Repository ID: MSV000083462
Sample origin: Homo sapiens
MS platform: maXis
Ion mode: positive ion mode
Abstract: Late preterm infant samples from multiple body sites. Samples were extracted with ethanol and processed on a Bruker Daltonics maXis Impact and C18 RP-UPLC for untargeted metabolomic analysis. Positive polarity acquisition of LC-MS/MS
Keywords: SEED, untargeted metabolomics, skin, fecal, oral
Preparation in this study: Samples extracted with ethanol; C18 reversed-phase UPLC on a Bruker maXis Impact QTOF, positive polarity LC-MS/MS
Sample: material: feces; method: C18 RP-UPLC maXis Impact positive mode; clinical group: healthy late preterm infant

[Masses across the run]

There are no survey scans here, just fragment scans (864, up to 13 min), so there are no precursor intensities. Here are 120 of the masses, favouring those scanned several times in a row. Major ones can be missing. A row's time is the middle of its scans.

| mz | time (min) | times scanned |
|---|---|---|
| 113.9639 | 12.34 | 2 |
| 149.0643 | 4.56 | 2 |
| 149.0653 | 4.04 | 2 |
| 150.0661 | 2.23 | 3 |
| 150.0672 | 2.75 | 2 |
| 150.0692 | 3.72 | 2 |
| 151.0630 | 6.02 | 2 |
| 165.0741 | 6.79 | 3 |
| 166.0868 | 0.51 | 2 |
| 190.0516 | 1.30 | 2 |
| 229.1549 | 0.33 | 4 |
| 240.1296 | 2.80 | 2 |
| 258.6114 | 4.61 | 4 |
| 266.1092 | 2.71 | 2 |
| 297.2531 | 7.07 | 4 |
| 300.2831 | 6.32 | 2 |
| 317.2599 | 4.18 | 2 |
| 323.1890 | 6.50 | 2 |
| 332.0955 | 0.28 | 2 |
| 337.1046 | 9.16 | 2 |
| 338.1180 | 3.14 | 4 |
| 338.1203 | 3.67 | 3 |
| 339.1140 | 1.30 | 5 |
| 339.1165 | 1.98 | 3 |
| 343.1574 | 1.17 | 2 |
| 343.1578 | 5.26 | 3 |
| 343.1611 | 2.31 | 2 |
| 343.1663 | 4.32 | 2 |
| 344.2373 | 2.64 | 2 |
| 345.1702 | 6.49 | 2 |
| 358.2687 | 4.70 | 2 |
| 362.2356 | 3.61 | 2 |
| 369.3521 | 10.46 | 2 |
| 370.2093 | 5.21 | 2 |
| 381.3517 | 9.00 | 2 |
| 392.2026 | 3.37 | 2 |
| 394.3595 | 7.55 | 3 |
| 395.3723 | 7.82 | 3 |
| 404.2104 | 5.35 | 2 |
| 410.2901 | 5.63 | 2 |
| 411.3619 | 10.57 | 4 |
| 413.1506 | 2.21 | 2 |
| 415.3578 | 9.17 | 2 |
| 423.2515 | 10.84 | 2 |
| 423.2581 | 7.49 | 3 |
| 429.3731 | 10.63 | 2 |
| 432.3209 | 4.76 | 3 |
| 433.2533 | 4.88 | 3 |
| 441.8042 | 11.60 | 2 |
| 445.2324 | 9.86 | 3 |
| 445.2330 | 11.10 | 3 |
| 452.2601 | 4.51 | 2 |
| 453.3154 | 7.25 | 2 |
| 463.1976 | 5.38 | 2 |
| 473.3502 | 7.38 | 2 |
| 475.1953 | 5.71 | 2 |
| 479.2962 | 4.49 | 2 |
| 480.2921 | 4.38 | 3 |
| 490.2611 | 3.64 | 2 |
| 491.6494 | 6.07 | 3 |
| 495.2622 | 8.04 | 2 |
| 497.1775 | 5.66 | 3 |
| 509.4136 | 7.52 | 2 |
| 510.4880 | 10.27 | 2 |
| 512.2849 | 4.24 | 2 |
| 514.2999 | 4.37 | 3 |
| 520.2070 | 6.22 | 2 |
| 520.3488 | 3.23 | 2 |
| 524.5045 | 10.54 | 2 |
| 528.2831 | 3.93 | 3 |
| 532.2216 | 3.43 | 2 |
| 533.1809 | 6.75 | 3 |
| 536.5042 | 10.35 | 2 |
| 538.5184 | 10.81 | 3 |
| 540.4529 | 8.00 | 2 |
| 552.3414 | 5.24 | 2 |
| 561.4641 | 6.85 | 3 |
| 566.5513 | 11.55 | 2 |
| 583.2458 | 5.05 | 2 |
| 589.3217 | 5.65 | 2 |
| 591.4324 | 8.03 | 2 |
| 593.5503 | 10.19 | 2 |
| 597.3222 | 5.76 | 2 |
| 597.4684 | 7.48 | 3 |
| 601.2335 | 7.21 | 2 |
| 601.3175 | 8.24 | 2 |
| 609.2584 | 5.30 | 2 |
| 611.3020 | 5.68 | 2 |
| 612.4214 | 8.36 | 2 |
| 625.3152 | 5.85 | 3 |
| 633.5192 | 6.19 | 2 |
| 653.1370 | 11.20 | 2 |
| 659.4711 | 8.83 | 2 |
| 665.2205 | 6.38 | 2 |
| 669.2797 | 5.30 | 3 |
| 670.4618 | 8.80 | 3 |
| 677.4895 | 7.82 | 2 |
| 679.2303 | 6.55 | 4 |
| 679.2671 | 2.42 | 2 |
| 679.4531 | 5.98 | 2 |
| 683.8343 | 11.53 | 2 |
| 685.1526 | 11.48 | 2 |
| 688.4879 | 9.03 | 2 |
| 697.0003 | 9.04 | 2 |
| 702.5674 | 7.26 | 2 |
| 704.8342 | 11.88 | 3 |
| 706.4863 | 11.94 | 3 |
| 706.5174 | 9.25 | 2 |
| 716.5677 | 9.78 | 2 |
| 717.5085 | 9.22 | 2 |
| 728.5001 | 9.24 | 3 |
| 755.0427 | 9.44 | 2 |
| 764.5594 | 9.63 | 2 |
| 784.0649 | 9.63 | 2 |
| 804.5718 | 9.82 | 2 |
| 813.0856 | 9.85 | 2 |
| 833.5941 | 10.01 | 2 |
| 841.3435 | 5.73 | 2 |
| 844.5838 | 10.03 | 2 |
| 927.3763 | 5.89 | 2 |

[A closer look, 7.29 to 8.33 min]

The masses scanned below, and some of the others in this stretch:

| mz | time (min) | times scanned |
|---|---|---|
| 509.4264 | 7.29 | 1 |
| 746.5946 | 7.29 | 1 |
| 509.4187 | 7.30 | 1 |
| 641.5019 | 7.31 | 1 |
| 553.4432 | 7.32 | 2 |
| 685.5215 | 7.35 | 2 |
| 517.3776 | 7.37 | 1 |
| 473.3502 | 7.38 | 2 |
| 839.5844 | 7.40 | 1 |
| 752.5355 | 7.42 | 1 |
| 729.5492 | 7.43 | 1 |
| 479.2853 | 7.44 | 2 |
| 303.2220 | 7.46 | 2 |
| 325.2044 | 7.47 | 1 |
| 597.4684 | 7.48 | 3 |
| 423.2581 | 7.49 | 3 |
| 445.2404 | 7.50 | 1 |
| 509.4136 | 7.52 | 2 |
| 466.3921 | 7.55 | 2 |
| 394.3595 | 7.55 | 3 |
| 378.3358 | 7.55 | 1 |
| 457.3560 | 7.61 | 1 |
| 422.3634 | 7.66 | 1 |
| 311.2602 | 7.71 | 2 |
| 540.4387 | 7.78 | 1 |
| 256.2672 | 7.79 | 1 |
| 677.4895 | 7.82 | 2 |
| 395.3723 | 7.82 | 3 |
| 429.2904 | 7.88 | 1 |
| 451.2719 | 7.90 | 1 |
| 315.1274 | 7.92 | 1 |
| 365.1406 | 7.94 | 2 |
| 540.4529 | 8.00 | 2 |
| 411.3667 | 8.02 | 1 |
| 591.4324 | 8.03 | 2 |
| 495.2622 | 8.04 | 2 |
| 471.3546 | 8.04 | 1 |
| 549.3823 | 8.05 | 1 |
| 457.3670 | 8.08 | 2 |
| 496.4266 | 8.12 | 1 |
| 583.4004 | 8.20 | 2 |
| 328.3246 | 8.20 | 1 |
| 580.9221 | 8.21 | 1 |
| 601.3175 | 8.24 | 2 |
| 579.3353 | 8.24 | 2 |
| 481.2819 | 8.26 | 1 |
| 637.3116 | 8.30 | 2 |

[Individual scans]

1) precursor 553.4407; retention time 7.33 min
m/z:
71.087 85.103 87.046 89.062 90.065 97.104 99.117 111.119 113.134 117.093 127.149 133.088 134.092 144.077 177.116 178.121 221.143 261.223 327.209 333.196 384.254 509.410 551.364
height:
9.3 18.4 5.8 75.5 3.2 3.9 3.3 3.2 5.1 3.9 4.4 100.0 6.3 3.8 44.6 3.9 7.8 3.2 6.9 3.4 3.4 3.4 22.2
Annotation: Best ion formula, uncertain: C28H61N2O8+. Another ion of the same compound would help confirm this.
Peak assignments:
  71.087 C5H11+
  85.103 C6H13+
  87.046 C4H7O2+
  113.134 C8H17+
  127.149 C9H19+

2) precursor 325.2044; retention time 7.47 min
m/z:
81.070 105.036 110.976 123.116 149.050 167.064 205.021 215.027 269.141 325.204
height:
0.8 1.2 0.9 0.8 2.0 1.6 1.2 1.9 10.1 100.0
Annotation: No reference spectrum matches. Ranked ion formulas (unconfirmed): C16H29N4OS+ 0.21. Mass differences fit C4H8 to 269.141.

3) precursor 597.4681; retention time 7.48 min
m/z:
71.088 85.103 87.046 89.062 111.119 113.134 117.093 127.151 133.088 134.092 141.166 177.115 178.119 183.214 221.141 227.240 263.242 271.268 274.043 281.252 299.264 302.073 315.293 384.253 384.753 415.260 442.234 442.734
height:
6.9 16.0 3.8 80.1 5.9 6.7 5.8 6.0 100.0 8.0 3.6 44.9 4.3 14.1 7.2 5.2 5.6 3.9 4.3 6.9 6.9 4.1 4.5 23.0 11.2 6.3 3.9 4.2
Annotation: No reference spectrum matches. Formula: undetermined. Small ions: 113.134 C8H17+, 89.062 C4H9O2+, 85.103 C6H13+, 71.088 C5H11+. Possible markers: 89.062 (polyethylene glycol unit).

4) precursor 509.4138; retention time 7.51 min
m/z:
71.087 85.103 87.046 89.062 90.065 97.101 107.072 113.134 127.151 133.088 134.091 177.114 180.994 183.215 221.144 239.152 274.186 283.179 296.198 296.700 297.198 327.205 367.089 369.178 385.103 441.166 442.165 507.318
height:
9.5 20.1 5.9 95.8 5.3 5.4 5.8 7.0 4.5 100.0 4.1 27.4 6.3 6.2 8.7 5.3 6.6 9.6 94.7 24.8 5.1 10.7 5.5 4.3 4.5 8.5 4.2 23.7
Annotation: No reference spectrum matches. Formula: undetermined. Small ions: 113.134 C8H17+, 97.101 C7H13+, 85.103 C6H13+, 71.087 C5H11+.

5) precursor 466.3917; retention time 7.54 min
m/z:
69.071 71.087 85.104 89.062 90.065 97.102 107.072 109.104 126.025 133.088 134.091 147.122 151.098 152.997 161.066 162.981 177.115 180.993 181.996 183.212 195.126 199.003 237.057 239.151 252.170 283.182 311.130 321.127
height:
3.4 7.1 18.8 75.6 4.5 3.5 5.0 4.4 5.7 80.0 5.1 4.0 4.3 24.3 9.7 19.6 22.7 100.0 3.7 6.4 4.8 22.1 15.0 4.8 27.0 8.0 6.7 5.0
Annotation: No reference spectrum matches. Formula: undetermined. Small ions: 89.062 C4H9O2+, 71.087 C5H11+. Possible markers: 89.062 (polyethylene glycol unit).

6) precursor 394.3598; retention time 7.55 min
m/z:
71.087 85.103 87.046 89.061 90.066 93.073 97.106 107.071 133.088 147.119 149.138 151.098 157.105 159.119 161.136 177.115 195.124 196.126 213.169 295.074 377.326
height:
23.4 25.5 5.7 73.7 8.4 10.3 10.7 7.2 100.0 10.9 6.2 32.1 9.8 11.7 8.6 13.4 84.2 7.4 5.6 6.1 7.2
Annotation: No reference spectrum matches. Formula: undetermined. Small ions: 89.061 C4H9O2+, 87.046 C4H7O2+, 71.087 C5H11+. Possible markers: 89.061 (polyethylene glycol unit).

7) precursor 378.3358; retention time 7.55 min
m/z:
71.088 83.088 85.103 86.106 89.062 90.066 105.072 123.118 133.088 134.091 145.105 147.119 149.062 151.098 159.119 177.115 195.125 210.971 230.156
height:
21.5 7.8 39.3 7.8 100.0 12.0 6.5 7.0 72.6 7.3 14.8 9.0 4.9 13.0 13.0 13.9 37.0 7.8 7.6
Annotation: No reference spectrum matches. Formula: undetermined. Small ions: 123.118 C9H15+, 89.062 C4H9O2+, 85.103 C6H13+. Possible markers: 89.062 (polyethylene glycol unit).

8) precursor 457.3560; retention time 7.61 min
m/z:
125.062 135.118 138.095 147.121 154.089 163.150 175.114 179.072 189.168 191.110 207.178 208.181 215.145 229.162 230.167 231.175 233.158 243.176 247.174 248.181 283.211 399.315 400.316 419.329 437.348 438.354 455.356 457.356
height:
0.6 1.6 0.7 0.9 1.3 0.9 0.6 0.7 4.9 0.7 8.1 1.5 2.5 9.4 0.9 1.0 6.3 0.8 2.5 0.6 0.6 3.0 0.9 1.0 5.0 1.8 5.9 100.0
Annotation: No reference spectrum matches. Formula: undetermined. Mass differences fit HF to 437.348. Small ions: 135.118 C10H15+.

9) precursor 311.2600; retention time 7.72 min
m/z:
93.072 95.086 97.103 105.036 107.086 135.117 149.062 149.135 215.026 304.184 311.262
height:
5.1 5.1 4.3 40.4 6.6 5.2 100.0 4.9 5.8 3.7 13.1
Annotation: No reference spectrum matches. Formula: undetermined. Small ions: 95.086 C7H11+, 93.072 C7H9+.

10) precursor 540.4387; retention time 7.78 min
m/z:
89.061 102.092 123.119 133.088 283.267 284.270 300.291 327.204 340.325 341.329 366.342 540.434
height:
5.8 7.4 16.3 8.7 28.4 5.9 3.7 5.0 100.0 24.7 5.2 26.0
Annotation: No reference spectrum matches. Formula: undetermined. Small ions: 123.119 C9H15+, 89.061 C4H9O2+.

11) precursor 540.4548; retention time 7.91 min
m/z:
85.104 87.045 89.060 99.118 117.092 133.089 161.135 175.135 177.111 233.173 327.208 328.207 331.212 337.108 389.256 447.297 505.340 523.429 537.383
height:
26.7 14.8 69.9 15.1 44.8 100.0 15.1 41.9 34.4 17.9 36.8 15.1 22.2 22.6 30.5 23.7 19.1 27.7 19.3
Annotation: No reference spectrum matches. Formula: undetermined. Mass differences fit NH3 to 523.429. Small ions: 99.118 C7H15+, 89.060 C4H9O2+, 87.045 C4H7O2+. Possible markers: 89.060 (polyethylene glycol unit).

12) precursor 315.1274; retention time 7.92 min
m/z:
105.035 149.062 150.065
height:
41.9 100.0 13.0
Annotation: Likely Diethylene glycol dibenzoate, O=C(OCCOCCOC(=O)c1ccccc1)c1ccccc1 or a close isomer (C18H18O5, [M+H]+).
Peak assignments:
  105.035 C7H5O+
  149.062 C9H9O2+
Possible structures for C18H18O5 [M+H]+ (probability):
  Diethylene glycol dibenzoate, O=C(OCCOCCOC(=O)c1ccccc1)c1ccccc1, p=0.45
  other, p=0.55

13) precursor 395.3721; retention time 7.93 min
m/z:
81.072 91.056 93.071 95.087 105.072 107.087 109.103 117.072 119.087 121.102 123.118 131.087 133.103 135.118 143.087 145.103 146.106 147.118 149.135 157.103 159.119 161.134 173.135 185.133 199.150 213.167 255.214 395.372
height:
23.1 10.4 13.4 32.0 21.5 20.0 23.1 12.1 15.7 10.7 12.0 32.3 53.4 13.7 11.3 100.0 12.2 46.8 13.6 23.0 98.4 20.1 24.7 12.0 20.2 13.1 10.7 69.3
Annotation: Best ion formula, uncertain: C29H47+. This scan alone may not settle the call.
Peak assignments:
  81.072 C6H9+
  91.056 C7H7+
  93.071 C7H9+
  95.087 C7H11+
  105.072 C8H9+
  107.087 C8H11+
  109.103 C8H13+
  117.072 C9H9+
  119.087 C9H11+
  121.102 C9H13+
  123.118 C9H15+
  131.087 C10H11+
  133.103 C10H13+
  135.118 C10H15+
  143.087 C11H11+
  145.103 C11H13+
  147.118 C11H15+
  149.135 C11H17+
  161.134 C12H17+
  185.133 C14H17+
  199.150 C15H19+
  255.214 C19H27+
  395.372 C29H47+ precursor

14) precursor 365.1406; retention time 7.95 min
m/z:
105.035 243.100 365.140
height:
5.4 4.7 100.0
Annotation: Likely formula C20H22O5 ([M+Na]+, ion C20H22NaO5+). Likely class: Benzene and substituted derivatives. This scan alone may not settle the call.
Peak assignments:
  105.035 C7H5O+
  365.140 C20H22NaO5+ precursor
Possible structures for C20H22O5 [M+Na]+ (probability):
  Di(propylene glycol) dibenzoate, CC(COCC(C)OC(=O)c1ccccc1)OC(=O)c1ccccc1, p=0.18
  2-(2-benzoyloxypropoxy)propyl benzoate, CC(COC(=O)c1ccccc1)OCC(C)OC(=O)c1ccccc1, p=0.14
  1-(1-benzoyloxypropoxy)propyl benzoate, CCC(OC(=O)c1ccccc1)OC(CC)OC(=O)c1ccccc1, p=0.06
  3-(3-benzoyloxypropoxy)propyl benzoate, O=C(OCCCOCCCOC(=O)c1ccccc1)c1ccccc1, p=0.03
  other, p=0.59

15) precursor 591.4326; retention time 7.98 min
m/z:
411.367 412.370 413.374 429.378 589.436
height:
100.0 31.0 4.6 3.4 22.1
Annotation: Likely formula C35H58O7 ([M+H]+, ion C35H59O7+). This scan alone may not settle the call.
Peak assignments:
  411.367 C29H47O+
Possible structures for C35H58O7 [M+H]+ (probability):
  CCC(CCC(C)C1CCC2C3C(=O)C=C4CC(OC5OC(CO)C(O)C(O)C5O)CCC4(C)C3CCC12C)C(C)C, p=0.34
  other, p=0.66

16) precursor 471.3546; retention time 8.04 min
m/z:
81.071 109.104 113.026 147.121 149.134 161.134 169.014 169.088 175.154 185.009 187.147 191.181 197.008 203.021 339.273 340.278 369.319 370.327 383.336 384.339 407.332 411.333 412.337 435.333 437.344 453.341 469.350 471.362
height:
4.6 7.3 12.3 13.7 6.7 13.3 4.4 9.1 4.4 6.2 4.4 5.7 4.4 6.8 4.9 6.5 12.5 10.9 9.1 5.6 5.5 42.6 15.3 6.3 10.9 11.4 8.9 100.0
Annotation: Best ion formula, uncertain: C29H47N2O3+. This scan alone may not settle the call.
Peak assignments:
  81.071 C6H9+
  149.134 C11H17+
  161.134 C12H17+
  187.147 C14H19+
  191.181 C14H23+
  369.319 C26H41O+
  411.333 C27H43N2O+ (loss of C2H4O2)
  435.333 C29H43N2O+ (loss of 2 H2O)
  471.362 C29H47N2O3+ precursor

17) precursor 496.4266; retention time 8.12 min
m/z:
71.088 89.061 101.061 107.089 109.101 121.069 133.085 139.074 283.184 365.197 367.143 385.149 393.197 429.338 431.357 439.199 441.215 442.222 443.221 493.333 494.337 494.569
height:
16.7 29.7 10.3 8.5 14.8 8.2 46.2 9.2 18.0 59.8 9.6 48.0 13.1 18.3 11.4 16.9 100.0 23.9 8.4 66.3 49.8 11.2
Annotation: Best ion formula, uncertain: C26H58NO7+. This scan alone may not settle the call. Much of the strong signal is not assigned to this ion.

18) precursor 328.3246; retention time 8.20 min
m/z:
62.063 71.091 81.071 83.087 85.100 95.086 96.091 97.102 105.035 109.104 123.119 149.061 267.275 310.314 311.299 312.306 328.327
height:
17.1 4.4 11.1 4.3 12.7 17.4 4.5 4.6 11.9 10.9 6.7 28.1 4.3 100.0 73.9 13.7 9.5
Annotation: [M+H]+ of C20H41NO2; a weak lead is NAE 18:0, CCCCCCCCCCCCCCCCCC(=O)NCCO or something close to it.
Peak assignments:
  81.071 C6H9+
  83.087 C6H11+
  85.100 C6H13+
  95.086 C7H11+
  97.102 C7H13+
  310.314 C20H40NO+ (loss of H2O)
Possible structures for C20H41NO2 [M+H]+ (probability):
  NAE 18:0, CCCCCCCCCCCCCCCCCC(=O)NCCO, p=0.37
  other, p=0.63

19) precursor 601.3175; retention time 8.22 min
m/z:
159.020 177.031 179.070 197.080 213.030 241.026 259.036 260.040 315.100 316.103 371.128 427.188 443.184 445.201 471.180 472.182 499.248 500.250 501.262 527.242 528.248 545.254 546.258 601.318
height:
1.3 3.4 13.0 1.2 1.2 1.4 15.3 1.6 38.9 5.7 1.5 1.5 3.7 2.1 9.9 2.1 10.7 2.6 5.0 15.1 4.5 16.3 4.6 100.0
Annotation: Likely formula C28H51O10P ([M+Na]+, ion C28H51NaO10P+). This scan alone may not settle the call.
Peak assignments:
  471.180 C20H33NaO9P+
  527.242 C24H41NaO9P+ (loss of C4H10O)
  545.254 C24H43NaO10P+ (loss of C4H8)
  601.318 C28H51NaO10P+ precursor

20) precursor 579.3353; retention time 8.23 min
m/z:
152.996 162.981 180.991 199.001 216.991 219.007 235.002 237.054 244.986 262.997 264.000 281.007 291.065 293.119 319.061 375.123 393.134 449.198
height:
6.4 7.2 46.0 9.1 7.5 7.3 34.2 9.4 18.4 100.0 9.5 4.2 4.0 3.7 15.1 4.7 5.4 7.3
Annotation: Appears at about the same time as scan 19, and together they fit one molecule, C28H51O10P, as [M+Na]+ there and [M+H]+ here. That would make the ion C28H52O10P+.

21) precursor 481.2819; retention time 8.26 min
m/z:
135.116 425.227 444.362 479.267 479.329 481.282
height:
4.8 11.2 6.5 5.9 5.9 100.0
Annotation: Best ion formula, uncertain: C32H37N2O2+. This scan alone may not settle the call.

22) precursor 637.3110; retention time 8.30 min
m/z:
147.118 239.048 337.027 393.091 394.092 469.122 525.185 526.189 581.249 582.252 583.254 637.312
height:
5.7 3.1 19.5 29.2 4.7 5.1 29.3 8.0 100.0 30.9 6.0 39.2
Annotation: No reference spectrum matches. Ranked ion formulas (unconfirmed): C29H49O15+ 0.10. Mass differences fit C4H8 to 581.249.

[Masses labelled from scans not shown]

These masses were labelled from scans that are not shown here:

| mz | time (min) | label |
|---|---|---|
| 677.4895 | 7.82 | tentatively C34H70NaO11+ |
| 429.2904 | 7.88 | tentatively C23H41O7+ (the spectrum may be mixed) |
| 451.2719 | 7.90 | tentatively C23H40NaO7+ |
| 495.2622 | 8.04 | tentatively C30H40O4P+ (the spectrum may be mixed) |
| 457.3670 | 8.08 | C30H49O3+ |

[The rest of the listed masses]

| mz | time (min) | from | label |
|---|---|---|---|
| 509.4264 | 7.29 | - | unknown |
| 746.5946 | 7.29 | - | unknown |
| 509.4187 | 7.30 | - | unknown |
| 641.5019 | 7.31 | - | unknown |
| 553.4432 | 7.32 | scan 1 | tentatively C28H61N2O8+ |
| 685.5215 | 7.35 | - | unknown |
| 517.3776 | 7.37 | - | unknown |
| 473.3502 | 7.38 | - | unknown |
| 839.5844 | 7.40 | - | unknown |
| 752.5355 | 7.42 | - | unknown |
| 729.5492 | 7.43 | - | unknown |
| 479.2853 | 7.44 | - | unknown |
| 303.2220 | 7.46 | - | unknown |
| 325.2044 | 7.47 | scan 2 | unknown |
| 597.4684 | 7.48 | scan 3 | unknown |
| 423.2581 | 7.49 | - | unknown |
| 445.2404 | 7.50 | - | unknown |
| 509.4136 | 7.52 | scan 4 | unknown |
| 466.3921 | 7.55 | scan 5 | unknown |
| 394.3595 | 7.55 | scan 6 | unknown |
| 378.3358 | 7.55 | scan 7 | unknown |
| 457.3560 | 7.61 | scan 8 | unknown |
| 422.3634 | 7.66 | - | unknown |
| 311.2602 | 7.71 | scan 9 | unknown |
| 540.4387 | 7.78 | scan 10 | unknown |
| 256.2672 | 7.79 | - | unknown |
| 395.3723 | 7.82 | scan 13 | tentatively C29H47+ |
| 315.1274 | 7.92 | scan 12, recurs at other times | likely Diethylene glycol dibenzoate or an isomer, C18H18O5 [M+H]+, usually a lab contaminant (perhaps background, or a peak's tail) |
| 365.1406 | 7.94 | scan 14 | probably C20H22O5 [M+Na]+ |
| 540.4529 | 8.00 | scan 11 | unknown |
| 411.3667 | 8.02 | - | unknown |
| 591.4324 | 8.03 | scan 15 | probably C35H58O7 [M+H]+ |
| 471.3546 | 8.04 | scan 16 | tentatively C29H47N2O3+ |
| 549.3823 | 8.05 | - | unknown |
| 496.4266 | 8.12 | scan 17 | tentatively C26H58NO7+ (the spectrum may be mixed) |
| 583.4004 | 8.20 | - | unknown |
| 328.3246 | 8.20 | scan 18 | tentatively NAE 18:0 or an isomer, C20H41NO2 [M+H]+ |
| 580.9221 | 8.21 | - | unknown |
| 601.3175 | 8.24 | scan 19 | probably C28H51O10P [M+Na]+ |
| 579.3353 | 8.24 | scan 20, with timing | probably [M+H]+ of the molecule that gives 601.3175 (C28H51O10P) |
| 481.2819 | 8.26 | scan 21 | tentatively C32H37N2O2+ |
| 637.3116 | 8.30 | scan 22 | unknown |

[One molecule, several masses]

- At 8.24 min, 2 masses probably come from one molecule, C28H51O10P: 601.3175 [M+Na]+ and 579.3353 [M+H]+.